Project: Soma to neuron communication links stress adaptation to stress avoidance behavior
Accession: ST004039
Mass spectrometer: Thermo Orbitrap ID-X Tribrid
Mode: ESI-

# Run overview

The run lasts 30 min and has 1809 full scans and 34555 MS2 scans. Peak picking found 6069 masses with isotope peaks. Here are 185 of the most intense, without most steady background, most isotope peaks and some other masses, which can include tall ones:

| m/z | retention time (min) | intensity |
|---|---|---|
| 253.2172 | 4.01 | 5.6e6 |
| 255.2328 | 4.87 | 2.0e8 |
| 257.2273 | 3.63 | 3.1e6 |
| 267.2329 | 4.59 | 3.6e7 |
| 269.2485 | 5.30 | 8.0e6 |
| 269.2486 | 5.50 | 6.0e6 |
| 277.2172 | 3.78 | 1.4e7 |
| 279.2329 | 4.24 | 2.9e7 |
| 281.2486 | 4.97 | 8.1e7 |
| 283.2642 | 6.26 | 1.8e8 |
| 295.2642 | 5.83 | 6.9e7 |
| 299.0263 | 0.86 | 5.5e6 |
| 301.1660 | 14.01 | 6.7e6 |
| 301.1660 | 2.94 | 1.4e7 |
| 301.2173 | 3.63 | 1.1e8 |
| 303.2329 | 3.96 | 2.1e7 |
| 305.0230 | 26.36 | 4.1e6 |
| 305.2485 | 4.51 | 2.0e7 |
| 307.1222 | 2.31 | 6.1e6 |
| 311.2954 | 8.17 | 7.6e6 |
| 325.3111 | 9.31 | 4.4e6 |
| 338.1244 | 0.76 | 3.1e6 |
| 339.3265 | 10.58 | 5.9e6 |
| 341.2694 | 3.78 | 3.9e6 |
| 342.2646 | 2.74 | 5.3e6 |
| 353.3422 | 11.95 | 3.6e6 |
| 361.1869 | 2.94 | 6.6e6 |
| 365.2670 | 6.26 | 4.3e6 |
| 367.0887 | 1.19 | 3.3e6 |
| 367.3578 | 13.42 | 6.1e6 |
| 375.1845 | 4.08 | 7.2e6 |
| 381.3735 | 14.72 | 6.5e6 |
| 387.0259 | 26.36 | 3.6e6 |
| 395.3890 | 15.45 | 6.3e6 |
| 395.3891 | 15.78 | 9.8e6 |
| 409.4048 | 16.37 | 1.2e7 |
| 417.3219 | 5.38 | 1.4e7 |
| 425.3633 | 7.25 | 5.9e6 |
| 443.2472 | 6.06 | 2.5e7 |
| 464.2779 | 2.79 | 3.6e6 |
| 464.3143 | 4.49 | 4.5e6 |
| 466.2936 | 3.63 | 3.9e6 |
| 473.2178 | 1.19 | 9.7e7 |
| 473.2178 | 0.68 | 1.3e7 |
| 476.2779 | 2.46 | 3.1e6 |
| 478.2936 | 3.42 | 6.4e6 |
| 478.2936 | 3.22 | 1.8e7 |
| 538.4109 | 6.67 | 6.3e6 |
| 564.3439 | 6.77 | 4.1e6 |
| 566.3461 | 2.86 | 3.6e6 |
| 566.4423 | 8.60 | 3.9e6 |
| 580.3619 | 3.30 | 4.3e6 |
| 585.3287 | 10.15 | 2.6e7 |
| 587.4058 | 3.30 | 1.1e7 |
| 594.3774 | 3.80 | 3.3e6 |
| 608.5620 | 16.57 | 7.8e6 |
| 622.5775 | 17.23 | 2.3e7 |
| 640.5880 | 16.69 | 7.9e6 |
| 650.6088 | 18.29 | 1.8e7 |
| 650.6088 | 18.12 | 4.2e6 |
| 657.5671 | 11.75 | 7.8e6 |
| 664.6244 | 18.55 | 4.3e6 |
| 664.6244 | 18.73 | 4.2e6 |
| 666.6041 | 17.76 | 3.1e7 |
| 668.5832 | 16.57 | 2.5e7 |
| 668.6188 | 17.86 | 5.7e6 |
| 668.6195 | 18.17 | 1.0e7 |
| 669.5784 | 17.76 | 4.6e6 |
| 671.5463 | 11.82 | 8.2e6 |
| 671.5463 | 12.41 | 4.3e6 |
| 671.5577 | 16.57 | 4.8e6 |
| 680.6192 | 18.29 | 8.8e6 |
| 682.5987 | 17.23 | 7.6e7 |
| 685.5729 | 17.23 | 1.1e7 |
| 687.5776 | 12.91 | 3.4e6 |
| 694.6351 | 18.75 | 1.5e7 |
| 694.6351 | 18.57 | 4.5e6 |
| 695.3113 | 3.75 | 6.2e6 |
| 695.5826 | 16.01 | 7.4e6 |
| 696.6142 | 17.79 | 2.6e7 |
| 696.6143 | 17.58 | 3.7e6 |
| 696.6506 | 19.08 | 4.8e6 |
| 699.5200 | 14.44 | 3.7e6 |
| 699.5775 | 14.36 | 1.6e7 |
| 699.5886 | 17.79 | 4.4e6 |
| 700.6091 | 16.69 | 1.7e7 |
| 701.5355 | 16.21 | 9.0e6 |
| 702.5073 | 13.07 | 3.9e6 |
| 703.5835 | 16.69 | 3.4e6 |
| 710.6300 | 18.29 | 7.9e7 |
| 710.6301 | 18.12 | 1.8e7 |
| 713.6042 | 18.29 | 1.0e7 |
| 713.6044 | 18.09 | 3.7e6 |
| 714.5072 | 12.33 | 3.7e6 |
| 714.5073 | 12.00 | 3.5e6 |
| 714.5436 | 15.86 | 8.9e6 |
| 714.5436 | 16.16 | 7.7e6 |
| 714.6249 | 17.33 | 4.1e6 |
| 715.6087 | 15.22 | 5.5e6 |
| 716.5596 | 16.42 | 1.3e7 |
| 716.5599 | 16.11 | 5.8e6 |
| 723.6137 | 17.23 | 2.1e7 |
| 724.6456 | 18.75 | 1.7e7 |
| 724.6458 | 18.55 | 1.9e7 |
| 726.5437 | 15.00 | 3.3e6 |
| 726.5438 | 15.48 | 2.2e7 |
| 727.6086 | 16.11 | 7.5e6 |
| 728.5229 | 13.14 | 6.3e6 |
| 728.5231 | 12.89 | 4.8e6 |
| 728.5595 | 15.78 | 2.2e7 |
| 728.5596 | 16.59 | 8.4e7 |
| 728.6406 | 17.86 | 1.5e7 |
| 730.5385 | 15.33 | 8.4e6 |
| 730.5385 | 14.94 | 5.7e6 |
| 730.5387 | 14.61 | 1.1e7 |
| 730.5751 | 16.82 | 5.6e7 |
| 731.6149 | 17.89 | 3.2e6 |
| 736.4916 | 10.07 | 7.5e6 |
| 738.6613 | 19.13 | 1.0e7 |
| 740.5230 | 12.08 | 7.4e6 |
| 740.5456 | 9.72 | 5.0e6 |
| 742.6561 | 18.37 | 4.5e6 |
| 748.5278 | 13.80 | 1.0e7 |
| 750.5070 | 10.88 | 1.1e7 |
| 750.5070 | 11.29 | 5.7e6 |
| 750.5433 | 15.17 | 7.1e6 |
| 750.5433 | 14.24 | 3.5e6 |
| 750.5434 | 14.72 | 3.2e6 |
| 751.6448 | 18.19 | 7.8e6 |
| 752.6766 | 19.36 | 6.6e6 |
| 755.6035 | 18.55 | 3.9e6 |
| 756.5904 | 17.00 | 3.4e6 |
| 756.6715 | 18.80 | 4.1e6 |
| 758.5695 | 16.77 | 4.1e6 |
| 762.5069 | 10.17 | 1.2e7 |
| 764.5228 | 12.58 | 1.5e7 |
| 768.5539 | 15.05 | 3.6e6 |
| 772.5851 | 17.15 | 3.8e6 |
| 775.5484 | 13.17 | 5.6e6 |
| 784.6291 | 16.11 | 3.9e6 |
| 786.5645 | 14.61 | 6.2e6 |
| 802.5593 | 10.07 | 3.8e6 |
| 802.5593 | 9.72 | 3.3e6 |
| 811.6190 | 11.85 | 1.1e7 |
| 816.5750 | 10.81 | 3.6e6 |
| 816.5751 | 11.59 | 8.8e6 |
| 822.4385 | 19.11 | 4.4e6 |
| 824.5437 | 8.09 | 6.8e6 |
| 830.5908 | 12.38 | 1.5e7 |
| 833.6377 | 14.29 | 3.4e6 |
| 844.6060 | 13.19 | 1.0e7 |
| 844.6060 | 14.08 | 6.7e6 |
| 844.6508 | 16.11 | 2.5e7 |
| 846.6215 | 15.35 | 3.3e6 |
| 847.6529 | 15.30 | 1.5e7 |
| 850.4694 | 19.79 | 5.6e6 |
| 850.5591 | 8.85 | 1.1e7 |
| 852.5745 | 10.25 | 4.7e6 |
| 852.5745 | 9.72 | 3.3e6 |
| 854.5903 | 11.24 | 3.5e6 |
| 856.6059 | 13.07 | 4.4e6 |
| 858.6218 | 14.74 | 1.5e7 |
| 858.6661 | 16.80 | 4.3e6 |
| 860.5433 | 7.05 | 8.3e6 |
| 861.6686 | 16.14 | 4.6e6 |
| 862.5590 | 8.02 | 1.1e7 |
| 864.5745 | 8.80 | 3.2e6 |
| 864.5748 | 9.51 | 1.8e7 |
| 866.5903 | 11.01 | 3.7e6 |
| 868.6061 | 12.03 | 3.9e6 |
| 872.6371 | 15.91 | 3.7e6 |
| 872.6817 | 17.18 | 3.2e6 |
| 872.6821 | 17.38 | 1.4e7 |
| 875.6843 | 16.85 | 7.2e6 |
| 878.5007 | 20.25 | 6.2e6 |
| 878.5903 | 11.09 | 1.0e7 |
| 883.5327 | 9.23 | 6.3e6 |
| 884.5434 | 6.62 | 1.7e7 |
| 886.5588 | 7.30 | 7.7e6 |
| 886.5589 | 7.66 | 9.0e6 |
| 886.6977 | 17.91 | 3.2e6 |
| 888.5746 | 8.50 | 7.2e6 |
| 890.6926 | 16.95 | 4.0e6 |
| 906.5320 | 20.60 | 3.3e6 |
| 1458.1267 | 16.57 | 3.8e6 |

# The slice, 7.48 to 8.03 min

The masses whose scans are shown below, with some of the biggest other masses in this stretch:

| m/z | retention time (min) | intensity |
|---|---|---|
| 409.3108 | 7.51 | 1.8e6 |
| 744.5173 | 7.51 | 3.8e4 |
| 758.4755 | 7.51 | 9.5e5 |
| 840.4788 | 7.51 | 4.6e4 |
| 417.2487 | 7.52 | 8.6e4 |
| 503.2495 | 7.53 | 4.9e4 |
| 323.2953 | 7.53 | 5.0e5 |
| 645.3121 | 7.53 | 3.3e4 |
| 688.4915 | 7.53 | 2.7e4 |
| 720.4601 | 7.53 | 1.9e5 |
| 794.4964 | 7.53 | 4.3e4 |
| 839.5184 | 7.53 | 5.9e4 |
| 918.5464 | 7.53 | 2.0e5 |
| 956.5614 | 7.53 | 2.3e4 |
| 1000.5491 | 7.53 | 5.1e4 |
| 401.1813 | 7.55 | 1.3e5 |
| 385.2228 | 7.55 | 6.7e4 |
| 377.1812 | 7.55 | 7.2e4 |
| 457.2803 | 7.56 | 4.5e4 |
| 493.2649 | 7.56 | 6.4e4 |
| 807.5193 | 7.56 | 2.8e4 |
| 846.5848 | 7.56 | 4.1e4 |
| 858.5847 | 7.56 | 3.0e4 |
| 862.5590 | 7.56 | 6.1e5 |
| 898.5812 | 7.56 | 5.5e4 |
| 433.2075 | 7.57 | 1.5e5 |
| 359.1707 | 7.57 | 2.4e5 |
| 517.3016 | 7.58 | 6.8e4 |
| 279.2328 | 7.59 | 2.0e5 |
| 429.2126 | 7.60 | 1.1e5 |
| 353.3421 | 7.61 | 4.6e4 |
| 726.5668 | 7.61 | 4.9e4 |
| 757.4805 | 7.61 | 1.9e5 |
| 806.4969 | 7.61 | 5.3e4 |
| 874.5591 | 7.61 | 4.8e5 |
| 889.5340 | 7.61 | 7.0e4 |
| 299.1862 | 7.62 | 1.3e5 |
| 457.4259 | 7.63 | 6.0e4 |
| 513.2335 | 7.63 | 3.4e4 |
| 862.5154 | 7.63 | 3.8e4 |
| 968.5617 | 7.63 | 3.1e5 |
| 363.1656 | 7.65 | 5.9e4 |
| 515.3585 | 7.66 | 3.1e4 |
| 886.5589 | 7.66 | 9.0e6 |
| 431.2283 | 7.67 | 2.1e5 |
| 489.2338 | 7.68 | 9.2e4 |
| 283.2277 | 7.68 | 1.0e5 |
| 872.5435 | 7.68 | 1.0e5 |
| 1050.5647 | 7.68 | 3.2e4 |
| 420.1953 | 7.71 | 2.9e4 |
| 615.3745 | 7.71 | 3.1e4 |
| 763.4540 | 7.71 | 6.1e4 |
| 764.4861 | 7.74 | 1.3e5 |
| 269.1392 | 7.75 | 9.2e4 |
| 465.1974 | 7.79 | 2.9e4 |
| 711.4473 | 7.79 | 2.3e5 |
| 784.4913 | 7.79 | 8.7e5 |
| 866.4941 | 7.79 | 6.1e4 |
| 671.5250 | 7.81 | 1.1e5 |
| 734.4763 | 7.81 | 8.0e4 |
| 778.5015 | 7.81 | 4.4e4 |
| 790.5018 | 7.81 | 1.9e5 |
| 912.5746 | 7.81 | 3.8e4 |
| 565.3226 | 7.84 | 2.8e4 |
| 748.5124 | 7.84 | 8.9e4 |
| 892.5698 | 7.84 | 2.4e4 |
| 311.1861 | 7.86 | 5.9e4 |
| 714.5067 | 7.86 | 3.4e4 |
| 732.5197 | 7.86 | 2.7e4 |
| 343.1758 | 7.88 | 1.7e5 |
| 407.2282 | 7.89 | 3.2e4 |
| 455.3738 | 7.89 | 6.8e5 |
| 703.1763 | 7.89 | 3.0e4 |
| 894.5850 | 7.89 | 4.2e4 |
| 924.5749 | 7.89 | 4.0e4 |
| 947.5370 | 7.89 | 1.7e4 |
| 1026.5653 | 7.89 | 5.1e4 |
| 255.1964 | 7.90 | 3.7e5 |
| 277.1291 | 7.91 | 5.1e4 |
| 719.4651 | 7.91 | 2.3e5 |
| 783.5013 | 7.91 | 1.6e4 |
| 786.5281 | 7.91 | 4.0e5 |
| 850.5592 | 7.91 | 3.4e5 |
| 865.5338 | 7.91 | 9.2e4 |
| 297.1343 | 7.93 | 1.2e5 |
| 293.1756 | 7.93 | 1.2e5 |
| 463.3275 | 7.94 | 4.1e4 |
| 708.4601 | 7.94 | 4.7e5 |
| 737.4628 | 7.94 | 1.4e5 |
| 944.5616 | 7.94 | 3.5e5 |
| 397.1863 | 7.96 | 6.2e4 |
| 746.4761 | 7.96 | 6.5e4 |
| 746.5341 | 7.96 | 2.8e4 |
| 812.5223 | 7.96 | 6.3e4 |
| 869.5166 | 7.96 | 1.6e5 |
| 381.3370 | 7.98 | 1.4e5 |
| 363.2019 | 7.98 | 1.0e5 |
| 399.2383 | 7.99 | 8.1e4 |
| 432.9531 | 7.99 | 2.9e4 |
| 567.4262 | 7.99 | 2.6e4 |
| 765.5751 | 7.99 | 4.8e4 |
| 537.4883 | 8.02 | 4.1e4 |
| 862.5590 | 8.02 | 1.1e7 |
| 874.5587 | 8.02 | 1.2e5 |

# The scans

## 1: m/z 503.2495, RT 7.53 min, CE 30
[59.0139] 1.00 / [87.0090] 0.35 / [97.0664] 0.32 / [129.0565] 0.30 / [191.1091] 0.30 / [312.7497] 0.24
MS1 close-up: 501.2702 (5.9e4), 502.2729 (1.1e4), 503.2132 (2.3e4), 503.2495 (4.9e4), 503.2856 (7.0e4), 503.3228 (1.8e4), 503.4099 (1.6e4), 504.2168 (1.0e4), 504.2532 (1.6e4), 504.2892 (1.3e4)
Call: Tentative composition C24H39O11-. This ion alone may not settle the call. (p = 0.68) The spectrum may be mixed.
Assigned peaks: 59.0139 C2H3O2- | 87.0090 C3H3O3- | 97.0664 C6H9O- | 129.0565 C6H9O3-

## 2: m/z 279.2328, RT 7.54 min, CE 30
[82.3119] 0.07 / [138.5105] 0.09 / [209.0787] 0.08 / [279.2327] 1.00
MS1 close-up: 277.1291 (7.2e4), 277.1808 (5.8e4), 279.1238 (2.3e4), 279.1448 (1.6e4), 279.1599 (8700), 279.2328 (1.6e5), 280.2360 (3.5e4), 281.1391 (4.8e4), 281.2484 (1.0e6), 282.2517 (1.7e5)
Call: The ion is C18H31O2-. May be an in-source fragment.

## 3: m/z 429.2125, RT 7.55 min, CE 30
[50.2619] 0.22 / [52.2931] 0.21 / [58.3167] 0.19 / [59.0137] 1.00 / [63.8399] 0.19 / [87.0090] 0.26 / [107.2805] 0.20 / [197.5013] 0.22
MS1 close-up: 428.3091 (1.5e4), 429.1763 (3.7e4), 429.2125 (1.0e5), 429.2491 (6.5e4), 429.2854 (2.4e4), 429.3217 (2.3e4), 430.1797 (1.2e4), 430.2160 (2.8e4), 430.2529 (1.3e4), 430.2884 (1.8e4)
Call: Tentative composition C21H33O9-. (p = 0.62) The spectrum may be mixed.
Assigned peaks: 59.0137 C2H3O2- | 87.0090 C3H3O3-

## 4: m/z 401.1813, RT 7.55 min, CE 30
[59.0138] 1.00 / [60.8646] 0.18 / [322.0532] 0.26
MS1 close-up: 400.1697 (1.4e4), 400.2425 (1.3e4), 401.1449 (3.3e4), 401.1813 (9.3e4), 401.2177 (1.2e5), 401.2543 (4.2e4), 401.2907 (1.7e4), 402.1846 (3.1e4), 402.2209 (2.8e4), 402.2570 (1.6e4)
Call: The ion is C19H29O9-. This scan alone may not settle the call. (p = 0.94) The spectrum may be mixed.
Assigned peaks: 59.0138 C2H3O2-

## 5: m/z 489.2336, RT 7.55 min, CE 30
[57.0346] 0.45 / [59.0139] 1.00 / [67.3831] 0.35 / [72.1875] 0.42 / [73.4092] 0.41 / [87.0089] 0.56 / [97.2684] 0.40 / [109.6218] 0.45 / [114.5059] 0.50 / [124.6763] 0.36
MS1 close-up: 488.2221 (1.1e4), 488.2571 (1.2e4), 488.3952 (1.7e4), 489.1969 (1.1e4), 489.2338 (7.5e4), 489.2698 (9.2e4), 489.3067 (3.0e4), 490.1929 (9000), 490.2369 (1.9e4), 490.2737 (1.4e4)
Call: Tentative composition C23H37O11-. Much of the strong signal is not assigned to this ion. The spectrum may be mixed.

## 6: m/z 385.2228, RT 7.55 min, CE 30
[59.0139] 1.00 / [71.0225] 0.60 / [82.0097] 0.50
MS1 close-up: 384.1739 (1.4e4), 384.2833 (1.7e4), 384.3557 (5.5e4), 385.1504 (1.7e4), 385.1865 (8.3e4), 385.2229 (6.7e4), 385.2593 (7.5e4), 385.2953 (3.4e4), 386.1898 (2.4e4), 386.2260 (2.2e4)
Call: Tentative composition C20H33O7-. This scan alone may not settle the call. The spectrum may be mixed.

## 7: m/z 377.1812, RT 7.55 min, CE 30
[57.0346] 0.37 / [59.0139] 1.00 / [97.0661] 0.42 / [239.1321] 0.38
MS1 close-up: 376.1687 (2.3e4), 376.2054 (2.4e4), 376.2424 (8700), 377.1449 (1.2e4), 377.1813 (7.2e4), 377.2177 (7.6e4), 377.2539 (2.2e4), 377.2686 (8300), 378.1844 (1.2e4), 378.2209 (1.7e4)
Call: Tentative composition C17H29O9-. (p = 0.88) The spectrum may be mixed.
Assigned peaks: 57.0346 C3H5O- | 59.0139 C2H3O2- | 97.0661 C6H9O-

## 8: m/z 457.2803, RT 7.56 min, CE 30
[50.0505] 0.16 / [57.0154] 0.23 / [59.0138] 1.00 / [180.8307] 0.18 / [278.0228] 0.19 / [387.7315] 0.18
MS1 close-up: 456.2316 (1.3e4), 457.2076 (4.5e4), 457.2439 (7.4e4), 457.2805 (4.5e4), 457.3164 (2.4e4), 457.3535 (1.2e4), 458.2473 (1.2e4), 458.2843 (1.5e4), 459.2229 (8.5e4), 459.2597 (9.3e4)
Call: The ion is C24H41O8-. This scan alone may not settle the call. (p = 0.91) The spectrum may be mixed.
Assigned peaks: 59.0138 C2H3O2-

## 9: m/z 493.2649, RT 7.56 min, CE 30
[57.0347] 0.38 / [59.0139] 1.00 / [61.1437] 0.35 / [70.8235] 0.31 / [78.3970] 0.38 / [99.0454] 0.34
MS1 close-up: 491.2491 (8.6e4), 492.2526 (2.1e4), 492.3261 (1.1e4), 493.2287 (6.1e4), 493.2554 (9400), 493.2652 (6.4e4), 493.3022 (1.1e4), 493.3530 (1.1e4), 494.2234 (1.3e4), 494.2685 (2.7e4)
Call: The ion is C23H41O11-. This ion alone may not settle the call. (p = 0.90) The spectrum may be mixed.
Assigned peaks: 57.0347 C3H5O- | 59.0139 C2H3O2- | 99.0454 C5H7O2-

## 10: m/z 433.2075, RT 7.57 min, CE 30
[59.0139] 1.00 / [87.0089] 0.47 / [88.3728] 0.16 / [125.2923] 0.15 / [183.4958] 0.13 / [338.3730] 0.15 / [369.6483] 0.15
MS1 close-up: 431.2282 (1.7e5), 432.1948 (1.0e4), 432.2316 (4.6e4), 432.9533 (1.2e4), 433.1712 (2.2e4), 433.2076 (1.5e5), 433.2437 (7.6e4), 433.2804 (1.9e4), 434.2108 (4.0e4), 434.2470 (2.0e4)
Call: Tentative composition C20H33O10-. (p = 0.89).
Assigned peaks: 59.0139 C2H3O2- | 87.0089 C3H3O3-

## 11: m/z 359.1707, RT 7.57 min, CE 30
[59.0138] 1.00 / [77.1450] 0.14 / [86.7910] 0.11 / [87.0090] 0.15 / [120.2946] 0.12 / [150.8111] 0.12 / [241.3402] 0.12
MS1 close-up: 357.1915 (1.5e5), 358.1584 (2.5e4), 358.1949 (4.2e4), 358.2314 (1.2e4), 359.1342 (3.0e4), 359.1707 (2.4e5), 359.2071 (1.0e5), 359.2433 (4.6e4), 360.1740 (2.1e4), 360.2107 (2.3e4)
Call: The ion is C17H27O8-. (p = 0.92).
Assigned peaks: 59.0138 C2H3O2- | 87.0090 C3H3O3-

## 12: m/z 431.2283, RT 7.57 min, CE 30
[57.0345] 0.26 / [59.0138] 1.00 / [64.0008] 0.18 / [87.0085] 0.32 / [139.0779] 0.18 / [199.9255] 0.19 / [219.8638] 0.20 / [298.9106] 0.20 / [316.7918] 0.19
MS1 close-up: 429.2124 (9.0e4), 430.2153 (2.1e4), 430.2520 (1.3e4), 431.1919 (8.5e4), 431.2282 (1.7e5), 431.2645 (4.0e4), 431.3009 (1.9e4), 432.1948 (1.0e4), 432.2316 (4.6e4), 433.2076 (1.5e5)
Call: The ion is C21H35O9-. This scan alone may not settle the call. (p = 0.98).
Assigned peaks: 57.0345 C3H5O- | 59.0138 C2H3O2- | 87.0085 C3H3O3-

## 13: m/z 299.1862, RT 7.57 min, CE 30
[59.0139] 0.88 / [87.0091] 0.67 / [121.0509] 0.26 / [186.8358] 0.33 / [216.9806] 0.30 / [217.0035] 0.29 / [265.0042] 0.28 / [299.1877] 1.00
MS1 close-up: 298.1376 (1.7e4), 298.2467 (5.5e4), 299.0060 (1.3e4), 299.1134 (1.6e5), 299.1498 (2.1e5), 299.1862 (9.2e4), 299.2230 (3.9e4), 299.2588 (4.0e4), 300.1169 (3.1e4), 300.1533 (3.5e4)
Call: Tentative composition C16H27O5-. This scan alone may not settle the call. (p = 0.90) The spectrum may be mixed.
Assigned peaks: 59.0139 C2H3O2- | 87.0091 C3H3O3- | 121.0509 C4H9O4- | 299.1877 C16H27O5- (precursor)

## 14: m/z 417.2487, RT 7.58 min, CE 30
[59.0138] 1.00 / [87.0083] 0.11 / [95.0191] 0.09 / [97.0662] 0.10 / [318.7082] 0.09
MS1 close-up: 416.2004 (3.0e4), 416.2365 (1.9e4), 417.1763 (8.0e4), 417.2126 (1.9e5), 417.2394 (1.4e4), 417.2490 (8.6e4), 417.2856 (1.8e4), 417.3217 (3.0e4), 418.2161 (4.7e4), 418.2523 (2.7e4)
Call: Tentative composition C21H37O8-. (p = 0.82) The spectrum may be mixed.
Assigned peaks: 59.0138 C2H3O2- | 87.0083 C3H3O3- | 97.0662 C6H9O-

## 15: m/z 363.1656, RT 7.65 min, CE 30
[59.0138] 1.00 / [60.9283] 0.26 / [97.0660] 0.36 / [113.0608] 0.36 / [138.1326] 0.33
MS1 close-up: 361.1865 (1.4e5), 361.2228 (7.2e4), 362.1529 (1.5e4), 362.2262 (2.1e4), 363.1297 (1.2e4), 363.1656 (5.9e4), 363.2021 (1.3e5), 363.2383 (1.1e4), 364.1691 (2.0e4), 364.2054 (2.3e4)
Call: Tentative composition C16H27O9-. (p = 0.72) The spectrum may be mixed.
Assigned peaks: 59.0138 C2H3O2- | 97.0660 C6H9O- | 113.0608 C6H9O2-

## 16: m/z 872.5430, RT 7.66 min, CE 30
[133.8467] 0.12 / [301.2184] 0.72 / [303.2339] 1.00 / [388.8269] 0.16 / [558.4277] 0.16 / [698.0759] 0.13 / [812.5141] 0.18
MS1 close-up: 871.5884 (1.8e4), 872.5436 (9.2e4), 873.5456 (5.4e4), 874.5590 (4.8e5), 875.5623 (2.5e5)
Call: A weak lead: PC 40:9, C48H78NO8P, [M+HCOO]-. (p = 0.51).
Assigned peaks: 558.4277 C31H61NO5P-

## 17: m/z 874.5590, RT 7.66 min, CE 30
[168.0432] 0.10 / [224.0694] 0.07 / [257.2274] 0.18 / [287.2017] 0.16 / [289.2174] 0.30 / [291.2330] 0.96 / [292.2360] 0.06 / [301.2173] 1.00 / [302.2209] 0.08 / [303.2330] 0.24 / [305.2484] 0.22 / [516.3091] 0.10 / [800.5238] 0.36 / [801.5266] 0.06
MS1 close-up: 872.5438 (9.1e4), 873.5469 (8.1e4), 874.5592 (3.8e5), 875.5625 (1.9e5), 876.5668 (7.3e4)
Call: [M+CH3COO]- of PC 19:3_20:5, C47H78NO8P (rule-based lipid annotation).
Assigned peaks: 168.0432 C4H11NO4P- | 224.0694 C7H15NO5P- | 257.2274 C19H29- | 287.2017 C19H27O2- | 289.2174 C19H29O2- | 291.2330 C19H31O2- | 301.2173 C20H29O2- | 303.2330 C20H31O2- | 305.2484 C20H33O2- | 516.3091 C26H47NO7P- | 800.5238 C46H75NO8P-

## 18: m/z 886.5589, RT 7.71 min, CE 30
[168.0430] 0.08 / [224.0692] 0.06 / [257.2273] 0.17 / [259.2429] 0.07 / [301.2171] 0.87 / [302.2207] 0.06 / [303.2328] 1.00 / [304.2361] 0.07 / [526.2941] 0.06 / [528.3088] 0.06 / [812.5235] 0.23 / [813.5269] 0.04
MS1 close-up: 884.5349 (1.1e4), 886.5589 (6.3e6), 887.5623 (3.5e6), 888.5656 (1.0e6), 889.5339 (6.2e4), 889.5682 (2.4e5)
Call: Level 3: PC 20:4_20:5 | C48H78NO8P | [M+CH3COO]-.
Assigned peaks: 168.0430 C4H11NO4P- | 224.0692 C7H15NO5P- | 257.2273 C19H29- | 259.2429 C19H31- | 301.2171 C20H29O2- | 303.2328 C20H31O2- | 526.2941 C27H45NO7P- | 528.3088 C27H47NO7P- | 812.5235 C47H75NO8P-

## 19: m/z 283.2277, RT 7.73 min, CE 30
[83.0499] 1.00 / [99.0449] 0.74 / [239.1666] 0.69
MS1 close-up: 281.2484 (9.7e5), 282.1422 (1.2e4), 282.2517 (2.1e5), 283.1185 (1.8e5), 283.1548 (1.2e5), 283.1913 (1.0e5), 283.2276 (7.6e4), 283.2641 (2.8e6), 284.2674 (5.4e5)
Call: The ion is C17H31O3-. (p = 0.96).
Assigned peaks: 83.0499 C5H7O- | 99.0449 C5H7O2-

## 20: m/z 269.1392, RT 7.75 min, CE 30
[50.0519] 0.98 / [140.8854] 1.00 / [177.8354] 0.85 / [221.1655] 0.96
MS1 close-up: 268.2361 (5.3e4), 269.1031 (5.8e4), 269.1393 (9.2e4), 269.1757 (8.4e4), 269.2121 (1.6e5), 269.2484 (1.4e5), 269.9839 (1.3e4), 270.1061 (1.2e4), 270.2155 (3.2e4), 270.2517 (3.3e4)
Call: The ion is C14H21O5-. This scan alone may not settle the call. The spectrum may be mixed.

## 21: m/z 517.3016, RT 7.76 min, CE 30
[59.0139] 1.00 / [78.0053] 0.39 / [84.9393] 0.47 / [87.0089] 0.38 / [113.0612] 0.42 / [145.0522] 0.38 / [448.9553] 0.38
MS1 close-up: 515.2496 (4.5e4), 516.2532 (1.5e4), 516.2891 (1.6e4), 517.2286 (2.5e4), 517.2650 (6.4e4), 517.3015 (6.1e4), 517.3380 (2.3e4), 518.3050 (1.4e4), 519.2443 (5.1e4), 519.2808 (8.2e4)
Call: Tentative composition C26H45O10-. This ion alone may not settle the call. (p = 0.64) The spectrum may be mixed.
Assigned peaks: 59.0139 C2H3O2- | 87.0089 C3H3O3- | 113.0612 C6H9O2-

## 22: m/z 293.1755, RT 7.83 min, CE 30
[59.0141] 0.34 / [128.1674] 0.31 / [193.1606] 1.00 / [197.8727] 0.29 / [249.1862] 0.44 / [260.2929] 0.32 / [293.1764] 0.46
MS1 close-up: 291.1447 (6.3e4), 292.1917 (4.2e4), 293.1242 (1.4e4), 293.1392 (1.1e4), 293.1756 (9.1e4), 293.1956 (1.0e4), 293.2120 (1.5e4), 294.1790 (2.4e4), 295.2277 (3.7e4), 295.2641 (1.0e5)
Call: The ion is C17H25O4-. (p = 0.96).
Assigned peaks: 59.0141 C2H3O2- | 193.1606 C13H21O- | 249.1862 C16H25O2- | 293.1764 C17H25O4- (precursor)

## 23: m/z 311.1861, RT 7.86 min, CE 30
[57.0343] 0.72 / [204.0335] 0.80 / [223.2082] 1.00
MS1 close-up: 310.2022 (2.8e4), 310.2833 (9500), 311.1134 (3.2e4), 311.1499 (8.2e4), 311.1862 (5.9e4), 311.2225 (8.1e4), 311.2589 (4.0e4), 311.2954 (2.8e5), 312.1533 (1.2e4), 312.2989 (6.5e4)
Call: Tentative composition C17H27O5-. The spectrum may be mixed.

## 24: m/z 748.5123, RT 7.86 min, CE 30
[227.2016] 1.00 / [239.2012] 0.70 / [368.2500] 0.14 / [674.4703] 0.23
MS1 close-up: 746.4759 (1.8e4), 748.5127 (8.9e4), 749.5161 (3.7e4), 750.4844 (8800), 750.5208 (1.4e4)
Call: The ion is C39H75NO10P-. (p = 0.99).
Assigned peaks: 227.2016 C14H27O2- | 239.2012 C15H27O2- | 368.2500 C28H32-•

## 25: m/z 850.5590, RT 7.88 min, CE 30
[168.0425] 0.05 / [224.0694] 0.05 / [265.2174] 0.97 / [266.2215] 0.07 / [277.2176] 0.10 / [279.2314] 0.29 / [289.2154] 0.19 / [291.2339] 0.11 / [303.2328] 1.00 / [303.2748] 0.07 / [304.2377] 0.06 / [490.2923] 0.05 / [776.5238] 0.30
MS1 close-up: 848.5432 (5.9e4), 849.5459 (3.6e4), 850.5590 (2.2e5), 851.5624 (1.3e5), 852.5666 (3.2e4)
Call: The fragments point to phosphatidylcholine: PC 17:2_20:4, C45H78NO8P, [M+CH3COO]-.
Assigned peaks: 168.0425 C4H11NO4P- | 224.0694 C7H15NO5P- | 265.2174 C17H29O2- | 277.2176 C18H29O2- | 291.2339 C19H31O2- | 303.2328 C20H31O2- | 776.5238 C44H75NO8P-

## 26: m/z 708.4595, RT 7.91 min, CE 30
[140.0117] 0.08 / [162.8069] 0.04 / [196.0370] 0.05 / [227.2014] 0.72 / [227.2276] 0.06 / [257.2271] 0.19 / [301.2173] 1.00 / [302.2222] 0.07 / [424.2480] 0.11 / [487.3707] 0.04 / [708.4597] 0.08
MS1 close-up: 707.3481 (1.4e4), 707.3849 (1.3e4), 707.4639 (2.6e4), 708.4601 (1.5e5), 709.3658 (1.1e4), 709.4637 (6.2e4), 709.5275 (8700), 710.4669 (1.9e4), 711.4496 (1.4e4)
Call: Lipid: PE 14:0_20:5 (C39H68NO8P, [M-H]-). Chain lengths come from the fragments; sn-positions and double-bond positions are open.
Assigned peaks: 140.0117 C2H7NO4P- | 227.2014 C14H27O2- | 257.2271 C19H29- | 301.2173 C20H29O2- | 424.2480 C19H39NO7P- | 708.4597 C39H67NO8P- (precursor)

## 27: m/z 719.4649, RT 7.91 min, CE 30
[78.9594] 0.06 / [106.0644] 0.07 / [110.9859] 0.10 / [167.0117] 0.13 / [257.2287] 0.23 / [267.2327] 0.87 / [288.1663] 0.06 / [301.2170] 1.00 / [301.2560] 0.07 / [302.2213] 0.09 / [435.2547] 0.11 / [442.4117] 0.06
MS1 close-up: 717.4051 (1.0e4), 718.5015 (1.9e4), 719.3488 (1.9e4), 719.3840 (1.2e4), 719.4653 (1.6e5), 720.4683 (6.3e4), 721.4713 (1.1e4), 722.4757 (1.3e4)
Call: C41H68O8P-; most likely C41H69O8P as [M-H]-. No structure assigned. (p = 0.99). Likely class: Glycerophospholipids.
Assigned peaks: 78.9594 O3P- | 110.9859 CH4O4P- | 167.0117 C4H8O5P- | 267.2327 C17H31O2- | 301.2170 C20H29O2-
Possible structures for C41H69O8P [M-H]- (probability): CCC=CCC=CCC=CCC=CCC=CCCCC(=O)OC(COC(=O)CCCCCCCC=CCCCCCCC)COP(=O)(O)OC: 49% | CCC=CCC=CCC=CCC=CCCCCC(=O)OC(COC(=O)CCCCCCCC=CCC=CCCCCCC)COP(=O)(O)OC: 3% | CCC=CCC=CCC=CCC=CCC=CCCCC(=O)OCC(COP(=O)(O)OC)OC(=O)CCCCCCCC=CCCCCCCC (in silico): 3% | other: 45%

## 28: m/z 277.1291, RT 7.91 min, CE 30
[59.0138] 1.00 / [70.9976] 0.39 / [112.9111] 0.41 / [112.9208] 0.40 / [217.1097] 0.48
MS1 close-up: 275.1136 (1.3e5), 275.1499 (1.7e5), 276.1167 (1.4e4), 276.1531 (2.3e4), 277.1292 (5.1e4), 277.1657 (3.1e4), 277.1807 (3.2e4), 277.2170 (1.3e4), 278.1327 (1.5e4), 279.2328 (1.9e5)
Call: The ion is C12H21O7-. This scan alone may not settle the call. The spectrum may be mixed.

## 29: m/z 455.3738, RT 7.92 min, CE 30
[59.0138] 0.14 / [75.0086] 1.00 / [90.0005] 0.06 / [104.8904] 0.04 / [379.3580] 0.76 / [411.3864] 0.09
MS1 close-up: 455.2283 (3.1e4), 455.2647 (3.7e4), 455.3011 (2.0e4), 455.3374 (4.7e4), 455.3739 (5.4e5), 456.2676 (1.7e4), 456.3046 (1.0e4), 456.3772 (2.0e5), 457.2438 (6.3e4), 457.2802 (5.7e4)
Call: Formula only (level 4): ion C27H51O5-; adduct uncertain.
Assigned peaks: 59.0138 C2H3O2- | 75.0086 C2H3O3- | 379.3580 C25H47O2-

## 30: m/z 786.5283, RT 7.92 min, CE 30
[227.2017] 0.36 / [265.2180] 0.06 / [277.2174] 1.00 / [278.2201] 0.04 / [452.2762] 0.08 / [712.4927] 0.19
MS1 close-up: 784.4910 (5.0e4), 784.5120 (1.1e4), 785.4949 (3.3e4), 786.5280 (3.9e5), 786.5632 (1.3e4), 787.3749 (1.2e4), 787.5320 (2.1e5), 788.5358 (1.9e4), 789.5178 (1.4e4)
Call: phosphatidylcholine; PC 14:0_18:3; C40H74NO8P; [M+CH3COO]-.
Assigned peaks: 227.2017 C14H27O2- | 265.2180 C17H29O2- | 277.2174 C18H29O2- | 712.4927 C39H71NO8P-

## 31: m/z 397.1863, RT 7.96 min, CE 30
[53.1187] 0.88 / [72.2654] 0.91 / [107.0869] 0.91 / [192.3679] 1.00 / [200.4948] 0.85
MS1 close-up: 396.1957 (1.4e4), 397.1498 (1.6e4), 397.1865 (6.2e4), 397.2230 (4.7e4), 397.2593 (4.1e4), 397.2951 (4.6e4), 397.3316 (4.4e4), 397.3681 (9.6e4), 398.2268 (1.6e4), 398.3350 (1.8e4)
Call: Tentative composition C20H29O8-. This ion alone may not settle the call. The spectrum may be mixed.

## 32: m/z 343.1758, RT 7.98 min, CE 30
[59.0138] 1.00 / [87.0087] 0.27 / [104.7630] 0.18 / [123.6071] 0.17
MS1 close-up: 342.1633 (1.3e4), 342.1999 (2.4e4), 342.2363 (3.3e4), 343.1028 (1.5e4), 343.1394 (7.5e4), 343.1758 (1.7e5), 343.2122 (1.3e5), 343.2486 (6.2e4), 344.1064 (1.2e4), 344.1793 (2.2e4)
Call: The ion is C17H27O7-. (p = 0.99) The spectrum may be mixed.
Assigned peaks: 59.0138 C2H3O2- | 87.0087 C3H3O3-

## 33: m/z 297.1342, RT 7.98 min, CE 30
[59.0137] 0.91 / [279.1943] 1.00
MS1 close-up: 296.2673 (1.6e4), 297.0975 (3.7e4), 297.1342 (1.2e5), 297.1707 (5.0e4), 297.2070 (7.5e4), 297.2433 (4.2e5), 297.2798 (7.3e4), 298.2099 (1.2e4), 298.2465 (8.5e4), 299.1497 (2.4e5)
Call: Tentative composition C15H21O6-. This scan alone may not settle the call. The spectrum may be mixed.

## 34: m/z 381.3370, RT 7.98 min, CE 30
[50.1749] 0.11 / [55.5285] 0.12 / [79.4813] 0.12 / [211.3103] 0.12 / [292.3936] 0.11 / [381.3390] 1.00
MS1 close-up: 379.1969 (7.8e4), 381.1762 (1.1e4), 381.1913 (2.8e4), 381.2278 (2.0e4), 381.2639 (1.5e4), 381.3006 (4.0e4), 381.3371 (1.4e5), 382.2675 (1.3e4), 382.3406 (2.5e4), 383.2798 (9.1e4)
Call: The ion is C24H45O3-. This scan alone may not settle the call.

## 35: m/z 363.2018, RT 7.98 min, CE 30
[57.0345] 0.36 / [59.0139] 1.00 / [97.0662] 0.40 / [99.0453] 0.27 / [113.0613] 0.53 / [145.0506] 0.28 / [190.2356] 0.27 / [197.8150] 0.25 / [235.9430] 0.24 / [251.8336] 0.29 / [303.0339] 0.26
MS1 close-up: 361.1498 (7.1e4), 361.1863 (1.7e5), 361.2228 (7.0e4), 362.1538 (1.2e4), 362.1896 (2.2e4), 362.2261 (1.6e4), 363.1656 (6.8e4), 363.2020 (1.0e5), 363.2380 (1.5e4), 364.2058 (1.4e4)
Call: Tentative composition C17H31O8-. (p = 0.58).
Assigned peaks: 57.0345 C3H5O- | 59.0139 C2H3O2- | 97.0662 C6H9O- | 99.0453 C5H7O2- | 113.0613 C6H9O2- | 145.0506 C6H9O4-

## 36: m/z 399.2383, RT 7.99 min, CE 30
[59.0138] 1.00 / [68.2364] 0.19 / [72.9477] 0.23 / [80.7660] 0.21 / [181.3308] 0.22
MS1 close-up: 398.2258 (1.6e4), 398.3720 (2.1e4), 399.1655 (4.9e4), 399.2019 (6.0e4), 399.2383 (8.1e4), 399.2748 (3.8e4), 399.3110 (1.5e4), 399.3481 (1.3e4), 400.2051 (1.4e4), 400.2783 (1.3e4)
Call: The ion is C21H35O7-. This scan alone may not settle the call. (p = 0.91) The spectrum may be mixed.
Assigned peaks: 59.0138 C2H3O2-

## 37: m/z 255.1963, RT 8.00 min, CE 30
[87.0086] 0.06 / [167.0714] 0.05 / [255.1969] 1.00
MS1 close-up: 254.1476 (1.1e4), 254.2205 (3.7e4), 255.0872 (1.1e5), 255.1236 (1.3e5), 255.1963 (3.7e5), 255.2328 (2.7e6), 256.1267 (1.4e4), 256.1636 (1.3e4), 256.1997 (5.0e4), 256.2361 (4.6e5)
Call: Tentative composition C15H27O3-. This scan alone may not settle the call. (p = 0.88) The spectrum may be mixed.
Assigned peaks: 87.0086 C3H3O3- | 255.1969 C15H27O3- (precursor)

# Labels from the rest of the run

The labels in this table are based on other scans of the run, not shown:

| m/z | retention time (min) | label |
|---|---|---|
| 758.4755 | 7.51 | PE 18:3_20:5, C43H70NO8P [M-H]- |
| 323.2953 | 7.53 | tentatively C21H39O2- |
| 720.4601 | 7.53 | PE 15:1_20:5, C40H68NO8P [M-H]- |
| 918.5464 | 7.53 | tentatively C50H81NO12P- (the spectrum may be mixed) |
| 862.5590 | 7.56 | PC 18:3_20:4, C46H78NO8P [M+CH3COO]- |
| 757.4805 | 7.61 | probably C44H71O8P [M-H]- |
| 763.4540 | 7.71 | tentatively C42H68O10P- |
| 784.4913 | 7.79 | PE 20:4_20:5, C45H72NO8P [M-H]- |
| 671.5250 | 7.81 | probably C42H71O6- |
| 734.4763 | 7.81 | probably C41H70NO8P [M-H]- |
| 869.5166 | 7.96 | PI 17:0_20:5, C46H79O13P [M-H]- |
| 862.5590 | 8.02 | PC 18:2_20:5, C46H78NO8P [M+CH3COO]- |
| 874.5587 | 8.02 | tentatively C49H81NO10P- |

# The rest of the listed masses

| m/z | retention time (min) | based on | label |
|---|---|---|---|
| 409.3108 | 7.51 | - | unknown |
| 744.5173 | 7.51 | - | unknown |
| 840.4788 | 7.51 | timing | probably [M-H+CH3COONa]- of the molecule that gives 758.4755 (PE 18:3_20:5) |
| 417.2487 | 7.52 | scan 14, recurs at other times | tentatively C21H37O8- (the spectrum may be mixed) (perhaps background, or a peak's tail) |
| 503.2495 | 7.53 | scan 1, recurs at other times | tentatively C24H39O11- (the spectrum may be mixed) (perhaps background, or a peak's tail) |
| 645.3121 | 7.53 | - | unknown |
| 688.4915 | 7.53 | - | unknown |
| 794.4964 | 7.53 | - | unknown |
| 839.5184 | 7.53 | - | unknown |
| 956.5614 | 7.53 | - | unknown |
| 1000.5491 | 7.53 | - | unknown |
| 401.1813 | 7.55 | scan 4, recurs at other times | probably C19H29O9- (the spectrum may be mixed) (perhaps background, or a peak's tail) |
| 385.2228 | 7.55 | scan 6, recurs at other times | tentatively C20H33O7- (the spectrum may be mixed) (perhaps background, or a peak's tail) |
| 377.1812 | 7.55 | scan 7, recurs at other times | tentatively C17H29O9- (the spectrum may be mixed) (perhaps background, or a peak's tail) |
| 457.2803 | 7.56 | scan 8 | probably C24H41O8- (the spectrum may be mixed) |
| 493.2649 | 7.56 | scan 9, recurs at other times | probably C23H41O11- (the spectrum may be mixed) (perhaps background, or a peak's tail) |
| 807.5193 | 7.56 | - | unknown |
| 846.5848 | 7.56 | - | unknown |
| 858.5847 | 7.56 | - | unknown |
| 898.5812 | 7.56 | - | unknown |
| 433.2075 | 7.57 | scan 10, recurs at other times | tentatively C20H33O10- (perhaps background, or a peak's tail) |
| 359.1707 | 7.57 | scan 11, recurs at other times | C17H27O8- (perhaps background, or a peak's tail) |
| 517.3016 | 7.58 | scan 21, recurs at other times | tentatively C26H45O10- (the spectrum may be mixed) (perhaps background, or a peak's tail) |
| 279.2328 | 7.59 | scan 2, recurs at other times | probably C18H31O2- (perhaps background, or a peak's tail) |
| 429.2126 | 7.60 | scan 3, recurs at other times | tentatively C21H33O9- (the spectrum may be mixed) (perhaps background, or a peak's tail) |
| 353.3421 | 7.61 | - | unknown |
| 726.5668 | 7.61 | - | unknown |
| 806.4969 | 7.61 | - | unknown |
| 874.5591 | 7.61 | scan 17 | PC 19:3_20:5, C47H78NO8P [M+CH3COO]- |
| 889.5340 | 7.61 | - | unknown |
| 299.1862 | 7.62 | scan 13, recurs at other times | tentatively C16H27O5- (the spectrum may be mixed) (perhaps background, or a peak's tail) |
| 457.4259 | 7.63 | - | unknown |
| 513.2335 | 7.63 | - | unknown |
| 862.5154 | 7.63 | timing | probably [M+Cl]- of the molecule that gives 886.5589 (PC 20:4_20:5) |
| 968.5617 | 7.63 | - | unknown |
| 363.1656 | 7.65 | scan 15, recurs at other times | tentatively C16H27O9- (the spectrum may be mixed) (perhaps background, or a peak's tail) |
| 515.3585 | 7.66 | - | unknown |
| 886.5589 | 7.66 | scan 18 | PC 20:4_20:5, C48H78NO8P [M+CH3COO]- |
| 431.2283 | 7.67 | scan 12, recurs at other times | probably C21H35O9- (perhaps background, or a peak's tail) |
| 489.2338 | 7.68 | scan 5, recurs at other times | tentatively C23H37O11- (the spectrum may be mixed) (perhaps background, or a peak's tail) |
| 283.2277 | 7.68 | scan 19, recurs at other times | C17H31O3- (perhaps background, or a peak's tail) |
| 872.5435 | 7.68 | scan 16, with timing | probably [M+HCOO]- of the molecule that gives 886.5589 (PC 20:4_20:5) |
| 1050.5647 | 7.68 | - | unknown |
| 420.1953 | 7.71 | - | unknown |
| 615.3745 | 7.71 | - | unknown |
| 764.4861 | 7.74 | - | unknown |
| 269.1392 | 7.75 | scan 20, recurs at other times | probably C14H21O5- (the spectrum may be mixed) (perhaps background, or a peak's tail) |
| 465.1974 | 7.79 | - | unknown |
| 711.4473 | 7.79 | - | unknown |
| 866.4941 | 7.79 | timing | probably [M-H+CH3COONa]- of the molecule that gives 784.4913 (PE 20:4_20:5) |
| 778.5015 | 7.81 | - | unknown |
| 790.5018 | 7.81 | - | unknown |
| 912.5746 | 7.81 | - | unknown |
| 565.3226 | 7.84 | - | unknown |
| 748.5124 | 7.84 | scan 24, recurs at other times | C39H75NO10P- (perhaps background, or a peak's tail) |
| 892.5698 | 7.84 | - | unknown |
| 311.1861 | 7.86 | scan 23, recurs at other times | tentatively C17H27O5- (the spectrum may be mixed) (perhaps background, or a peak's tail) |
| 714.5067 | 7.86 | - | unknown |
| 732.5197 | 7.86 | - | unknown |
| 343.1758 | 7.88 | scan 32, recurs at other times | C17H27O7- (the spectrum may be mixed) (perhaps background, or a peak's tail) |
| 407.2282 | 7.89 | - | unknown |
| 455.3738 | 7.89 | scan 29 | C27H51O5- |
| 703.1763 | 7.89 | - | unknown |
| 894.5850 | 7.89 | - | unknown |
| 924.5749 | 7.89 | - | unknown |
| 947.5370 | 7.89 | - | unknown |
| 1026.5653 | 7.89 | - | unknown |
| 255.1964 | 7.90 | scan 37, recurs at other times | tentatively C15H27O3- (the spectrum may be mixed) (perhaps background, or a peak's tail) |
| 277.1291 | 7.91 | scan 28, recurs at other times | probably C12H21O7- (the spectrum may be mixed) (perhaps background, or a peak's tail) |
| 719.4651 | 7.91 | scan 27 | probably C41H69O8P [M-H]- |
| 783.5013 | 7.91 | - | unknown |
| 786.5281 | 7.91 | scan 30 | PC 14:0_18:3, C40H74NO8P [M+CH3COO]- |
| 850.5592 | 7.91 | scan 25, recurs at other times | PC 17:2_20:4, C45H78NO8P [M+CH3COO]- (perhaps background, or a peak's tail) |
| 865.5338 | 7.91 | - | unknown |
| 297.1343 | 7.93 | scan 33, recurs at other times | tentatively C15H21O6- (the spectrum may be mixed) (perhaps background, or a peak's tail) |
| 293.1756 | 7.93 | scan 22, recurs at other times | C17H25O4- (perhaps background, or a peak's tail) |
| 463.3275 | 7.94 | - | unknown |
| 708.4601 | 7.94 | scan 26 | PE 14:0_20:5, C39H68NO8P [M-H]- |
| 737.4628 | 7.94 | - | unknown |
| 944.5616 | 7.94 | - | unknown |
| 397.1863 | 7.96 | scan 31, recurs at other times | tentatively C20H29O8- (the spectrum may be mixed) (perhaps background, or a peak's tail) |
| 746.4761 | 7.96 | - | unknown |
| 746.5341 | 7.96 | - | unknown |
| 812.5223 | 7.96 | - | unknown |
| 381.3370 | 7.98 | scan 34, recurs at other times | probably C24H45O3- (perhaps background, or a peak's tail) |
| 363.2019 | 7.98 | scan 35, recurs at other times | tentatively C17H31O8- (perhaps background, or a peak's tail) |
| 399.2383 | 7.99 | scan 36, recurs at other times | probably C21H35O7- (the spectrum may be mixed) (perhaps background, or a peak's tail) |
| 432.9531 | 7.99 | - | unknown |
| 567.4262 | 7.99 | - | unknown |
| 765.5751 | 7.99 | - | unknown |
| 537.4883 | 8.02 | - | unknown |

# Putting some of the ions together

- At 7.51 min, 2 masses probably come from one molecule, PE 18:3_20:5 (C43H70NO8P): 758.4755 [M-H]- and 840.4788 [M-H+CH3COONa]-.
- At 7.66 min, 3 masses probably come from one molecule, PC 20:4_20:5 (C48H78NO8P): 886.5589 [M+CH3COO]-, 872.5435 [M+HCOO]- and 862.5154 [M+Cl]-.
- At 7.79 min, 2 masses probably come from one molecule, PE 20:4_20:5 (C45H72NO8P): 784.4913 [M-H]- and 866.4941 [M-H+CH3COONa]-.